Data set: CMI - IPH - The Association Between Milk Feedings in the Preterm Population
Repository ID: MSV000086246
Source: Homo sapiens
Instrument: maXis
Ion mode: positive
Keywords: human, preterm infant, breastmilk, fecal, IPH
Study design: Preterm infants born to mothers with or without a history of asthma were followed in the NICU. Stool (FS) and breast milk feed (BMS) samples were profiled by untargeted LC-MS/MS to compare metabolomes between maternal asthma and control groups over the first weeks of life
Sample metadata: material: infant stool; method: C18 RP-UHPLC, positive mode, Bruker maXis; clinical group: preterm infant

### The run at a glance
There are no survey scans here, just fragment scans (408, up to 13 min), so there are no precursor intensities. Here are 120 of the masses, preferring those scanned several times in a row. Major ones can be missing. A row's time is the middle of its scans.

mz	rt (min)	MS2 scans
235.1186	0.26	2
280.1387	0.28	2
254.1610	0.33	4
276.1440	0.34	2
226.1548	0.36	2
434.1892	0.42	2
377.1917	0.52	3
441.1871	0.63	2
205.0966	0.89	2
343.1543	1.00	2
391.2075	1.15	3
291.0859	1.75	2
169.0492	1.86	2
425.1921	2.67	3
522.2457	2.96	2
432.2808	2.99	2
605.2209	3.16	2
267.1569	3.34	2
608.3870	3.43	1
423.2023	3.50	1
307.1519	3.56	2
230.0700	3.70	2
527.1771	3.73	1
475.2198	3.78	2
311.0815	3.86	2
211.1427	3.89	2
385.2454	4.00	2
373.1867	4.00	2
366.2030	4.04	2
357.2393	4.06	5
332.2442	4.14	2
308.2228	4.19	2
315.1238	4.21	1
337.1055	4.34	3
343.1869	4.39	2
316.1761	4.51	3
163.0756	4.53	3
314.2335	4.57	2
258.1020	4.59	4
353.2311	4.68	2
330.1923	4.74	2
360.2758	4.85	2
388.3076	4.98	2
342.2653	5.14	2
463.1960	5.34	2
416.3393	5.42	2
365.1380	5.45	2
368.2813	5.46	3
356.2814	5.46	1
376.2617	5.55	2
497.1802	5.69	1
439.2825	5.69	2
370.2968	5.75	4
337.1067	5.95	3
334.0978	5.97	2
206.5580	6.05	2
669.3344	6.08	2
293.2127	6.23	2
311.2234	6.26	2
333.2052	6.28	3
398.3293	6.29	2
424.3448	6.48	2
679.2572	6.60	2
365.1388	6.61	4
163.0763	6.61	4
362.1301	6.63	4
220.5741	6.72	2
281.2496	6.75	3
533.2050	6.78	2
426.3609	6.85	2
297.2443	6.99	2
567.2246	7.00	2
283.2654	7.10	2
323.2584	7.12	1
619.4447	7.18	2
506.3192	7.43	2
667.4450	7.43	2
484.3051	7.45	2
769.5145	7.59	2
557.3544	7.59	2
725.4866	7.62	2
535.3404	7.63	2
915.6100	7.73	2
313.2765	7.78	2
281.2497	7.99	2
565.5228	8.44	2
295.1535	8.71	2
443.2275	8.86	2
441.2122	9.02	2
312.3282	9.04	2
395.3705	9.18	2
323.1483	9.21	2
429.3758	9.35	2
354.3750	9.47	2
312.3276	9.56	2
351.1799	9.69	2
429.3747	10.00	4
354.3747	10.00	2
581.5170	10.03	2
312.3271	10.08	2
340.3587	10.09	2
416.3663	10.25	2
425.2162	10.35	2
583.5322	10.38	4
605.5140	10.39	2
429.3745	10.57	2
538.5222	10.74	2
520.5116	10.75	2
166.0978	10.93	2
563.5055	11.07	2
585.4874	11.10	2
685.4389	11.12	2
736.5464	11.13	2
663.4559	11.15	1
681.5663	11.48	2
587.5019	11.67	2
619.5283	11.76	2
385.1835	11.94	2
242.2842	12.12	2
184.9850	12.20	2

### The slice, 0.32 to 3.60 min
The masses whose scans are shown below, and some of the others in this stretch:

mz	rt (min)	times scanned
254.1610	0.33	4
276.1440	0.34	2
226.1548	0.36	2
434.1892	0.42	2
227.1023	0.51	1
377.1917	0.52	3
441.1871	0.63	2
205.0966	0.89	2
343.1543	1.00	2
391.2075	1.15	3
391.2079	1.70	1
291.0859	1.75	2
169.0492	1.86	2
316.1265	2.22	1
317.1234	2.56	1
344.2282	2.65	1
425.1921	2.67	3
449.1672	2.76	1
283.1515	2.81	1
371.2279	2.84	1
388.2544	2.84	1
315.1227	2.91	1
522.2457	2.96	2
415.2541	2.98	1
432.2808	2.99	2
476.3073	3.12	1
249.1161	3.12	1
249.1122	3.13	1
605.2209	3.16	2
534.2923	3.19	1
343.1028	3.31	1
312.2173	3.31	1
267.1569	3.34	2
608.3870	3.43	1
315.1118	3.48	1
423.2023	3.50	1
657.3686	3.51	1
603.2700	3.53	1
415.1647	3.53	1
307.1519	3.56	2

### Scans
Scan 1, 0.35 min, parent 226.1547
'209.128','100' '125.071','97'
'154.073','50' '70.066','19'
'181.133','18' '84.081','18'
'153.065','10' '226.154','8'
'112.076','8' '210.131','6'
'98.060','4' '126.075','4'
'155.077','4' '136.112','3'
Ion C11H20N3O2+, likely [M+H]+ of C11H19N3O2; structure open. Likely class: Carboxylic acids and derivatives.
Fragment ions:
- 226.154 C11H20N3O2+ (precursor)
- 209.128 C11H17N2O2+ (NH3 lost)
- 181.133 C10H17N2O+ (CH3NO lost)
- 153.065 C7H9N2O2+ (C4H11N lost)
- 125.071 C6H9N2O+
- 112.076 C6H10NO+
- 98.060 C5H8NO+
- 84.081 C5H10N+
- 70.066 C4H8N+

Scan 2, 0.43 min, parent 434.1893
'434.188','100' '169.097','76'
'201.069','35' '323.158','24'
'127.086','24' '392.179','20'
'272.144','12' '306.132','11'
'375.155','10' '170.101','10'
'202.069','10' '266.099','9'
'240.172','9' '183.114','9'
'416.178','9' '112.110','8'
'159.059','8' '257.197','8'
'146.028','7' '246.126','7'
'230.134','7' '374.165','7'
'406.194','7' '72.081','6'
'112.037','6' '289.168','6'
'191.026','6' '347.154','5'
Ion C17H32N5O4S2+, likely [M+H]+ of C17H31N5O4S2; structure open.
Fragment ions:
- 434.188 C17H32N5O4S2+ (precursor)
- 416.178 C17H30N5O3S2+ (H2O lost)
- 406.194 C16H32N5O3S2+ (CO lost)
- 392.179 C15H30N5O3S2+ (C2H2O lost)
- 375.155 C15H27N4O3S2+ (C2H5NO lost)
- 347.154 C17H23N4O2S+
- 306.132 C12H24N3O2S2+
- 272.144 C12H22N3O2S+
- 240.172 C12H22N3O2+
- 230.134 C10H20N3OS+
- 202.069 C12H12NS+
- 183.114 C9H15N2O2+
- 169.097 C8H13N2O2+
- 159.059 C6H11N2OS+
- 146.028 C5H8NO2S+
- 127.086 C6H11N2O+
- 72.081 C4H10N+

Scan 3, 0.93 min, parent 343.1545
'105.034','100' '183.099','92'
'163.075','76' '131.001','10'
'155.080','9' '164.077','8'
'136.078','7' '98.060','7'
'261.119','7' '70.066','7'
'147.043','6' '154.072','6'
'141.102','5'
[M+H]+ of C20H22O5; a weak lead is Di(propylene glycol) dibenzoate, CC(COCC(C)OC(=O)c1ccccc1)OC(=O)c1ccccc1 or something close to it.
Fragment ions:
- 163.075 C10H11O2+
- 147.043 C9H7O2+
- 105.034 C7H5O+
Structure candidates for C20H22O5 [M+H]+, most likely first:
- Di(propylene glycol) dibenzoate, CC(COCC(C)OC(=O)c1ccccc1)OC(=O)c1ccccc1 (31%)
- 2-(2-benzoyloxypropoxy)propyl benzoate, CC(COC(=O)c1ccccc1)OCC(C)OC(=O)c1ccccc1 (20%)
- 3-(3-benzoyloxypropoxy)propyl benzoate, O=C(OCCCOCCCOC(=O)c1ccccc1)c1ccccc1 (10%)
- 3-(2-benzoyloxypropoxy)propyl benzoate, CC(COCCCOC(=O)c1ccccc1)OC(=O)c1ccccc1 (4%)
- something else (35%)

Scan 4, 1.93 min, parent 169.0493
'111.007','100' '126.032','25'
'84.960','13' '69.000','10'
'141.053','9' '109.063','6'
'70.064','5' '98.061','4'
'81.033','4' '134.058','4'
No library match. Tentative formulas, best first: C8H9O4+, score 0.65. Top candidate: [M+H]+ of C8H8O4. Under C8H9O4+: fragment formulas: 111.007 C5H3O3+, 81.033 C5H5O+.

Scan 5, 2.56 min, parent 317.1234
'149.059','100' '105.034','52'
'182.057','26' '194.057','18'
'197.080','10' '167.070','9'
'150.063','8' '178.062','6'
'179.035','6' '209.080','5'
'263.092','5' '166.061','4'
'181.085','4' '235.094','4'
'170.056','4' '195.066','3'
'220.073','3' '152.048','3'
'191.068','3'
Ion C14H21O8+, likely [M+H]+ of C14H20O8; structure open. This scan alone may not settle the call.
Fragment ions:
- 263.092 C14H15O5+ (3 H2O lost)
- 209.080 C11H13O4+
- 167.070 C9H11O3+
- 149.059 C9H9O2+
- 105.034 C7H5O+

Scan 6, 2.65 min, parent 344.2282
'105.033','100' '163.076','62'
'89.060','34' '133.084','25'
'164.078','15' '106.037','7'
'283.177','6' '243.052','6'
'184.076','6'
Likely heptaethylene glycol, OCCOCCOCCOCCOCCOCCOCCO (C14H30O8, [M+NH4]+). Likely class: Organooxygen compounds.
Fragment ions:
- 283.177 C12H27O7+ from *OCCOCCOCCOCCOCCOCCO
- 163.076 C10H11O2+
- 105.033 C7H5O+
- 89.060 C4H9O2+ from *CCOCCO
Structure candidates for C14H30O8 [M+NH4]+, most likely first:
- heptaethylene glycol, OCCOCCOCCOCCOCCOCCOCCO (87%)
- something else (13%)

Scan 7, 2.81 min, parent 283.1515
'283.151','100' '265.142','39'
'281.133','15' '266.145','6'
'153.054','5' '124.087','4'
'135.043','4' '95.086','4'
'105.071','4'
Best ion formula, uncertain: C13H24NaO5+.
Fragment ions:
- 283.151 C13H24NaO5+ (precursor)
- 265.142 C13H22NaO4+ (H2O lost)
- 153.054 C6H10NaO3+
- 105.071 C8H9+
- 95.086 C7H11+

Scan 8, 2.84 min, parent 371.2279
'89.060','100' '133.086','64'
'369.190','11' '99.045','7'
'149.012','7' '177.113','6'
Best structure, with high confidence: Octaethylene glycol, OCCOCCOCCOCCOCCOCCOCCOCCO (C16H34O9, [M+H]+). Likely class: Organooxygen compounds.
Fragment ions:
- 177.113 C8H17O4+ from *CCOCCOCCOCCO
- 133.086 C6H13O3+ from *CCOCCOCCO
- 99.045 C5H7O2+
- 89.060 C4H9O2+ from *CCOCCO
Structure candidates for C16H34O9 [M+H]+, most likely first:
- Octaethylene glycol, OCCOCCOCCOCCOCCOCCOCCOCCO (91%)
- something else (9%)

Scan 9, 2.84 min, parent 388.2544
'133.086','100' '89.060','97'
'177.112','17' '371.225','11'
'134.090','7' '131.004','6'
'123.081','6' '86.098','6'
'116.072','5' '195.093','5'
Elutes with scan 8, and together they fit one molecule, C16H34O9, as [M+H]+ there and [M+NH4]+ here. Likely Octaethylene glycol, OCCOCCOCCOCCOCCOCCOCCOCCO (C16H34O9, [M+NH4]+). Likely class: Organooxygen compounds.
Fragment ions:
- 177.112 C8H17O4+ from *CCOCCOCCOCCO
- 133.086 C6H13O3+ from *CCOCCOCCO
- 123.081 C8H11O+
- 89.060 C4H9O2+ from *CCOCCO
Structure candidates for C16H34O9 [M+NH4]+, most likely first:
- Octaethylene glycol, OCCOCCOCCOCCOCCOCCOCCOCCO (88%)
- something else (12%)

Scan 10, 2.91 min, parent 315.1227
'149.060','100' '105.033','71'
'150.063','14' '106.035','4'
[M+H]+ of C18H18O5; best candidate, uncertain: Diethylene glycol dibenzoate, O=C(OCCOCCOC(=O)c1ccccc1)c1ccccc1. This scan alone may not settle the call.
Fragment ions:
- 149.060 C9H9O2+
- 105.033 C7H5O+
Structure candidates for C18H18O5 [M+H]+, most likely first:
- Diethylene glycol dibenzoate, O=C(OCCOCCOC(=O)c1ccccc1)c1ccccc1 (53%)
- something else (47%)

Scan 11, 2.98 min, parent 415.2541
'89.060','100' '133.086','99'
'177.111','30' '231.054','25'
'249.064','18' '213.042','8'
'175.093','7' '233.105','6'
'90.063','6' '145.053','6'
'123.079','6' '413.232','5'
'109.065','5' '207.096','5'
Likely Nonaethylene glycol, OCCOCCOCCOCCOCCOCCOCCOCCOCCO (C18H38O10, [M+H]+). Likely class: Organooxygen compounds. This scan alone may not settle the call.
Fragment ions:
- 133.086 C6H13O3+ from *CCOCCOCCO
- 109.065 C7H9O+
- 89.060 C4H9O2+ from *CCOCCO
Structure candidates for C18H38O10 [M+H]+, most likely first:
- Nonaethylene glycol, OCCOCCOCCOCCOCCOCCOCCOCCOCCO (90%)
- something else (10%)

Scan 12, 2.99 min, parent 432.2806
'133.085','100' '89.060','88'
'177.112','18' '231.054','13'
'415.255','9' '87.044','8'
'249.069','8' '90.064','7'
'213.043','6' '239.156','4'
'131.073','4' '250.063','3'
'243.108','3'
Comes out with scan 11, and together they fit one molecule, C18H38O10, as [M+H]+ there and [M+NH4]+ here. Likely Nonaethylene glycol, OCCOCCOCCOCCOCCOCCOCCOCCOCCO (C18H38O10, [M+NH4]+). Likely class: Organooxygen compounds.
Fragment ions:
- 415.255 C18H39O10+ (NH3 lost)
- 177.112 C8H17O4+ from *CCOCCOCCOCCO
- 133.085 C6H13O3+ from *CCOCCOCCO
- 89.060 C4H9O2+ from *CCOCCO
- 87.044 C4H7O2+
Structure candidates for C18H38O10 [M+NH4]+, most likely first:
- Nonaethylene glycol, OCCOCCOCCOCCOCCOCCOCCOCCOCCO (86%)
- something else (14%)

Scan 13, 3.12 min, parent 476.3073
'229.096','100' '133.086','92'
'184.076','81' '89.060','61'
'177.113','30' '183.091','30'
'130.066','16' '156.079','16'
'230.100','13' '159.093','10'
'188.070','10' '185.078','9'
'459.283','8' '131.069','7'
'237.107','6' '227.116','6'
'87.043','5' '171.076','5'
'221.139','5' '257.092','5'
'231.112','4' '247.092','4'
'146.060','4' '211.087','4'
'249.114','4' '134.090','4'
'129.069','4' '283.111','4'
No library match. No formula scored well. Fragments with one fitting formula: 89.060 C4H9O2+, 87.043 C4H7O2+. Commonly read as 89.060 (polyethylene glycol unit), though other structures fit.

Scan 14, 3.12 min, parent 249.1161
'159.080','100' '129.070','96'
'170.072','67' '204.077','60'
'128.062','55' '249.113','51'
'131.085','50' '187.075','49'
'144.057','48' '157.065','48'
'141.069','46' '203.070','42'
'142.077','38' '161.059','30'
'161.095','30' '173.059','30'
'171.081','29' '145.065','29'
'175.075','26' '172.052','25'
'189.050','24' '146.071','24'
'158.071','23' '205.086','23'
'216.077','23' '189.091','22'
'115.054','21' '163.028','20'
The ion is C14H17O4+. This scan alone may not settle the call.
Fragment ions:
- 249.113 C14H17O4+ (precursor)
- 205.086 C12H13O3+ (C2H4O lost)
- 203.070 C12H11O3+ (C2H6O lost)
- 189.091 C12H13O2+ (C2H4O2 lost)
- 187.075 C12H11O2+ (C2H6O2 lost)
- 175.075 C11H11O2+ (C3H6O2 lost)
- 173.059 C11H9O2+ (C3H8O2 lost)
- 171.081 C12H11O+ (C2H6O3 lost)
- 157.065 C11H9O+ (C3H8O3 lost)
- 145.065 C10H9O+
- 141.069 C11H9+
- 131.085 C10H11+
- 129.070 C10H9+
- 115.054 C9H7+

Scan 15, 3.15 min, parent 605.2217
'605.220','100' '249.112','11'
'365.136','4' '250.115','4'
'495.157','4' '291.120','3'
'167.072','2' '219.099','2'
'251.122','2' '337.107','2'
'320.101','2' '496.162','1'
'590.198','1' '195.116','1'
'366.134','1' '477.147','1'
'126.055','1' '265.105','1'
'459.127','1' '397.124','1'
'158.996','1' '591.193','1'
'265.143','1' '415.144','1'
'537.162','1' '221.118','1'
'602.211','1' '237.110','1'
[M+Na]+ of C28H38O13; a weak lead is COc1cc(C2c3c(cc(OC)c(OC)c3O)CC(CO)C2COC2OC(CO)C(O)C(O)C2O)cc(OC)c1O or something close to it.
Fragment ions:
- 605.220 C28H38NaO13+ (precursor)
- 495.157 C23H27O12+
- 459.127 C21H24NaO10+
- 397.124 C20H22NaO7+
- 365.136 C20H22NaO5+
- 337.107 C18H18NaO5+
- 237.110 C11H18NaO4+
- 219.099 C11H16NaO3+
- 167.072 C9H11O3+

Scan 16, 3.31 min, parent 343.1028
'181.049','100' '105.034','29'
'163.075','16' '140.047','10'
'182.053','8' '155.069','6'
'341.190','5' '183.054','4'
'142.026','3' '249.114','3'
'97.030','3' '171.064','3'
[M+H-H2O]+ of C15H20O10; a weak lead is COc1cc(C(=O)OCC2OC(O)C(O)C(O)C2O)cc(OC)c1O or something close to it. Likely class: Tannins.
Fragment ions:
- 181.049 C9H9O4+
- 163.075 C10H11O2+
- 105.034 C7H5O+

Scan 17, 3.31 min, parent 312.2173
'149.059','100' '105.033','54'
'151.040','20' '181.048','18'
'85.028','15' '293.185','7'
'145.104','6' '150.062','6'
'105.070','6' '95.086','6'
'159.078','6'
The ion is C17H30NO4+. This scan alone may not settle the call.
Fragment ions:
- 151.040 C8H7O3+
- 149.059 C9H9O2+
- 105.070 C8H9+
- 105.033 C7H5O+
- 95.086 C7H11+
- 85.028 C4H5O2+

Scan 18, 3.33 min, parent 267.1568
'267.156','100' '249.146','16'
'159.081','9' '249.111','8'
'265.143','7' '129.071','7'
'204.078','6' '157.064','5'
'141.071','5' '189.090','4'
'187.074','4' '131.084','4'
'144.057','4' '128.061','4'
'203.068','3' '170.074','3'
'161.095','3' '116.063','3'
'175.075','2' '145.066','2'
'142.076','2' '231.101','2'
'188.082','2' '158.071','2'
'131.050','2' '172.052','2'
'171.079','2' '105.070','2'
Ion C13H24NaO4+, likely [M+Na]+ of C13H24O4; structure open.

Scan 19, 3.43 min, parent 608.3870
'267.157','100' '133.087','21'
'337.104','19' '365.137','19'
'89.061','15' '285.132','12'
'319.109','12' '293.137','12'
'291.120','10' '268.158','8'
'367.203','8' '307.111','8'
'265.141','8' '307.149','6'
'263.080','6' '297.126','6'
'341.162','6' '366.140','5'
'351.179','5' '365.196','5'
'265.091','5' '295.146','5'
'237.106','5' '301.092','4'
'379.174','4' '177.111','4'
Best ion formula, uncertain: C26H58NO14+.

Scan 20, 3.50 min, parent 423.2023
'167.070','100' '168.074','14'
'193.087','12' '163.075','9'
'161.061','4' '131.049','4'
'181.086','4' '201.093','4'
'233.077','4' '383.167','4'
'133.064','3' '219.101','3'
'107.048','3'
[M+H]+ of C22H30O8; best candidate, uncertain: 5,5'-Dimethoxysecoisolariciresinol, COc1cc(CC(CO)C(CO)Cc2cc(OC)c(O)c(OC)c2)cc(OC)c1O. Likely class: Dibenzylbutane lignans.
Fragment ions:
- 193.087 C11H13O3+
- 167.070 C9H11O3+
- 163.075 C10H11O2+
- 161.061 C10H9O2+
- 131.049 C9H7O+
Structure candidates for C22H30O8 [M+H]+, most likely first:
- 5,5'-Dimethoxysecoisolariciresinol, COc1cc(CC(CO)C(CO)Cc2cc(OC)c(O)c(OC)c2)cc(OC)c1O (53%)
- COc1cc(CC(O)C(O)CC(O)CCc2cc(OC)c(O)c(OC)c2)ccc1O (4%)
- something else (43%)

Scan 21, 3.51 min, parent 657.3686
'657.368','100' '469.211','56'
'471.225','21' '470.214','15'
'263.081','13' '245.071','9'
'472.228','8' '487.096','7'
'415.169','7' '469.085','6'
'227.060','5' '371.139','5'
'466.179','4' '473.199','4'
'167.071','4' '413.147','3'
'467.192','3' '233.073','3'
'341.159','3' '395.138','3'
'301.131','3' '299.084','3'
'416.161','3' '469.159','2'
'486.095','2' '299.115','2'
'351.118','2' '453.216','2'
Best ion formula, uncertain: C28H58NaO15+. Another ion of the same compound would help confirm this.

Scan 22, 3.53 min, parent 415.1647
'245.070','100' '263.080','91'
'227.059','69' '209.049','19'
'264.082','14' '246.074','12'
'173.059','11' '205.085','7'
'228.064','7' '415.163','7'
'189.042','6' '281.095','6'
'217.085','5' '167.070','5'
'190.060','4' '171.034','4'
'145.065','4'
Likely metal adduct ion. This scan alone may not settle the call.

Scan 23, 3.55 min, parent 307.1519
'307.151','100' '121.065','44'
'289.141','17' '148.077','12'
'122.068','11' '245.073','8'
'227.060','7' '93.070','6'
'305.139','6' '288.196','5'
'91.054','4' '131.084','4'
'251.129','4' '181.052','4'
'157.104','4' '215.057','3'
Best ion formula, uncertain: C15H24NaO5+. This scan alone may not settle the call.
Fragment ions:
- 307.151 C15H24NaO5+ (precursor)
- 289.141 C15H22NaO4+ (H2O lost)
- 181.052 C9H9O4+
- 157.104 C12H13+
- 121.065 C8H9O+
- 93.070 C7H9+

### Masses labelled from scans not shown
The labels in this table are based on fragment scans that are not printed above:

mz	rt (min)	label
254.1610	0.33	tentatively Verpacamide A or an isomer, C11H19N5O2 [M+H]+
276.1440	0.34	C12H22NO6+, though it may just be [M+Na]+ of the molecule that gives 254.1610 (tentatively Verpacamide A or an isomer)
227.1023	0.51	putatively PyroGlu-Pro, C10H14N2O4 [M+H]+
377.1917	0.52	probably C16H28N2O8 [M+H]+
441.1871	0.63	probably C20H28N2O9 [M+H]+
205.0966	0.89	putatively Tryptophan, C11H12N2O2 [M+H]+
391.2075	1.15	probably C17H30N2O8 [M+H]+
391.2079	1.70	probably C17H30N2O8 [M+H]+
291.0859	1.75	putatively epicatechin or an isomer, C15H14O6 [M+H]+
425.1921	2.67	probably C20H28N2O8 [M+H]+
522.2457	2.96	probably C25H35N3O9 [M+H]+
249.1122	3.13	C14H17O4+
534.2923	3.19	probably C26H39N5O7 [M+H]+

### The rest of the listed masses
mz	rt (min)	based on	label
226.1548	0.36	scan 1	probably C11H19N3O2 [M+H]+
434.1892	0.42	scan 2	probably C17H31N5O4S2 [M+H]+
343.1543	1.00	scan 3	tentatively Di(propylene glycol) dibenzoate or an isomer, C20H22O5 [M+H]+, usually a lab contaminant
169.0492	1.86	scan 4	unlabelled
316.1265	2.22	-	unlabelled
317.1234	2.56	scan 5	probably C14H20O8 [M+H]+
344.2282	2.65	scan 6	likely heptaethylene glycol, C14H30O8 [M+NH4]+, usually a lab contaminant
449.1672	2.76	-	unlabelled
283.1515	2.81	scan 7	tentatively C13H24NaO5+
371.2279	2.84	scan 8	Octaethylene glycol, C16H34O9 [M+H]+, usually a lab contaminant
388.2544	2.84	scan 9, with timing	probably [M+NH4]+ of the molecule that gives 371.2279 (Octaethylene glycol), usually a lab contaminant
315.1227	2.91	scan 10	tentatively Diethylene glycol dibenzoate, C18H18O5 [M+H]+, usually a lab contaminant
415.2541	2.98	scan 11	likely Nonaethylene glycol, C18H38O10 [M+H]+, usually a lab contaminant
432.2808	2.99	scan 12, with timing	probably [M+NH4]+ of the molecule that gives 415.2541 (likely Nonaethylene glycol), usually a lab contaminant
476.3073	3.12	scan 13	unlabelled
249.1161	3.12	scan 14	probably C14H17O4+
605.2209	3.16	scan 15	tentatively COc1cc(C2c3c(cc(OC)c(OC)c3O)CC(CO)C2COC2OC(CO)C(O)C(O)C2O)cc(OC)c1O or an isomer, C28H38O13 [M+Na]+
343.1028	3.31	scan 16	tentatively COc1cc(C(=O)OCC2OC(O)C(O)C(O)C2O)cc(OC)c1O or an isomer, C15H20O10 [M+H-H2O]+
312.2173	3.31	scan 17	probably C17H30NO4+
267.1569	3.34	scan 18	probably C13H24O4 [M+Na]+
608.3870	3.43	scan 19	tentatively C26H58NO14+
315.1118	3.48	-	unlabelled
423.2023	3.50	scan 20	tentatively 5,5'-Dimethoxysecoisolariciresinol, C22H30O8 [M+H]+
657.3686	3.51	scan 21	tentatively C28H58NaO15+
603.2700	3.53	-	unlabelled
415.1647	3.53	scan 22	probably a metal adduct ion
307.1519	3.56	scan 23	tentatively C15H24NaO5+

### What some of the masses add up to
- At 2.84 min, 2 masses probably come from one molecule, Octaethylene glycol (C16H34O9), usually a lab contaminant: 371.2279 [M+H]+ and 388.2544 [M+NH4]+.
- At 2.98 min, 2 masses probably come from one molecule, likely Nonaethylene glycol (C18H38O10), usually a lab contaminant: 415.2541 [M+H]+ and 432.2808 [M+NH4]+.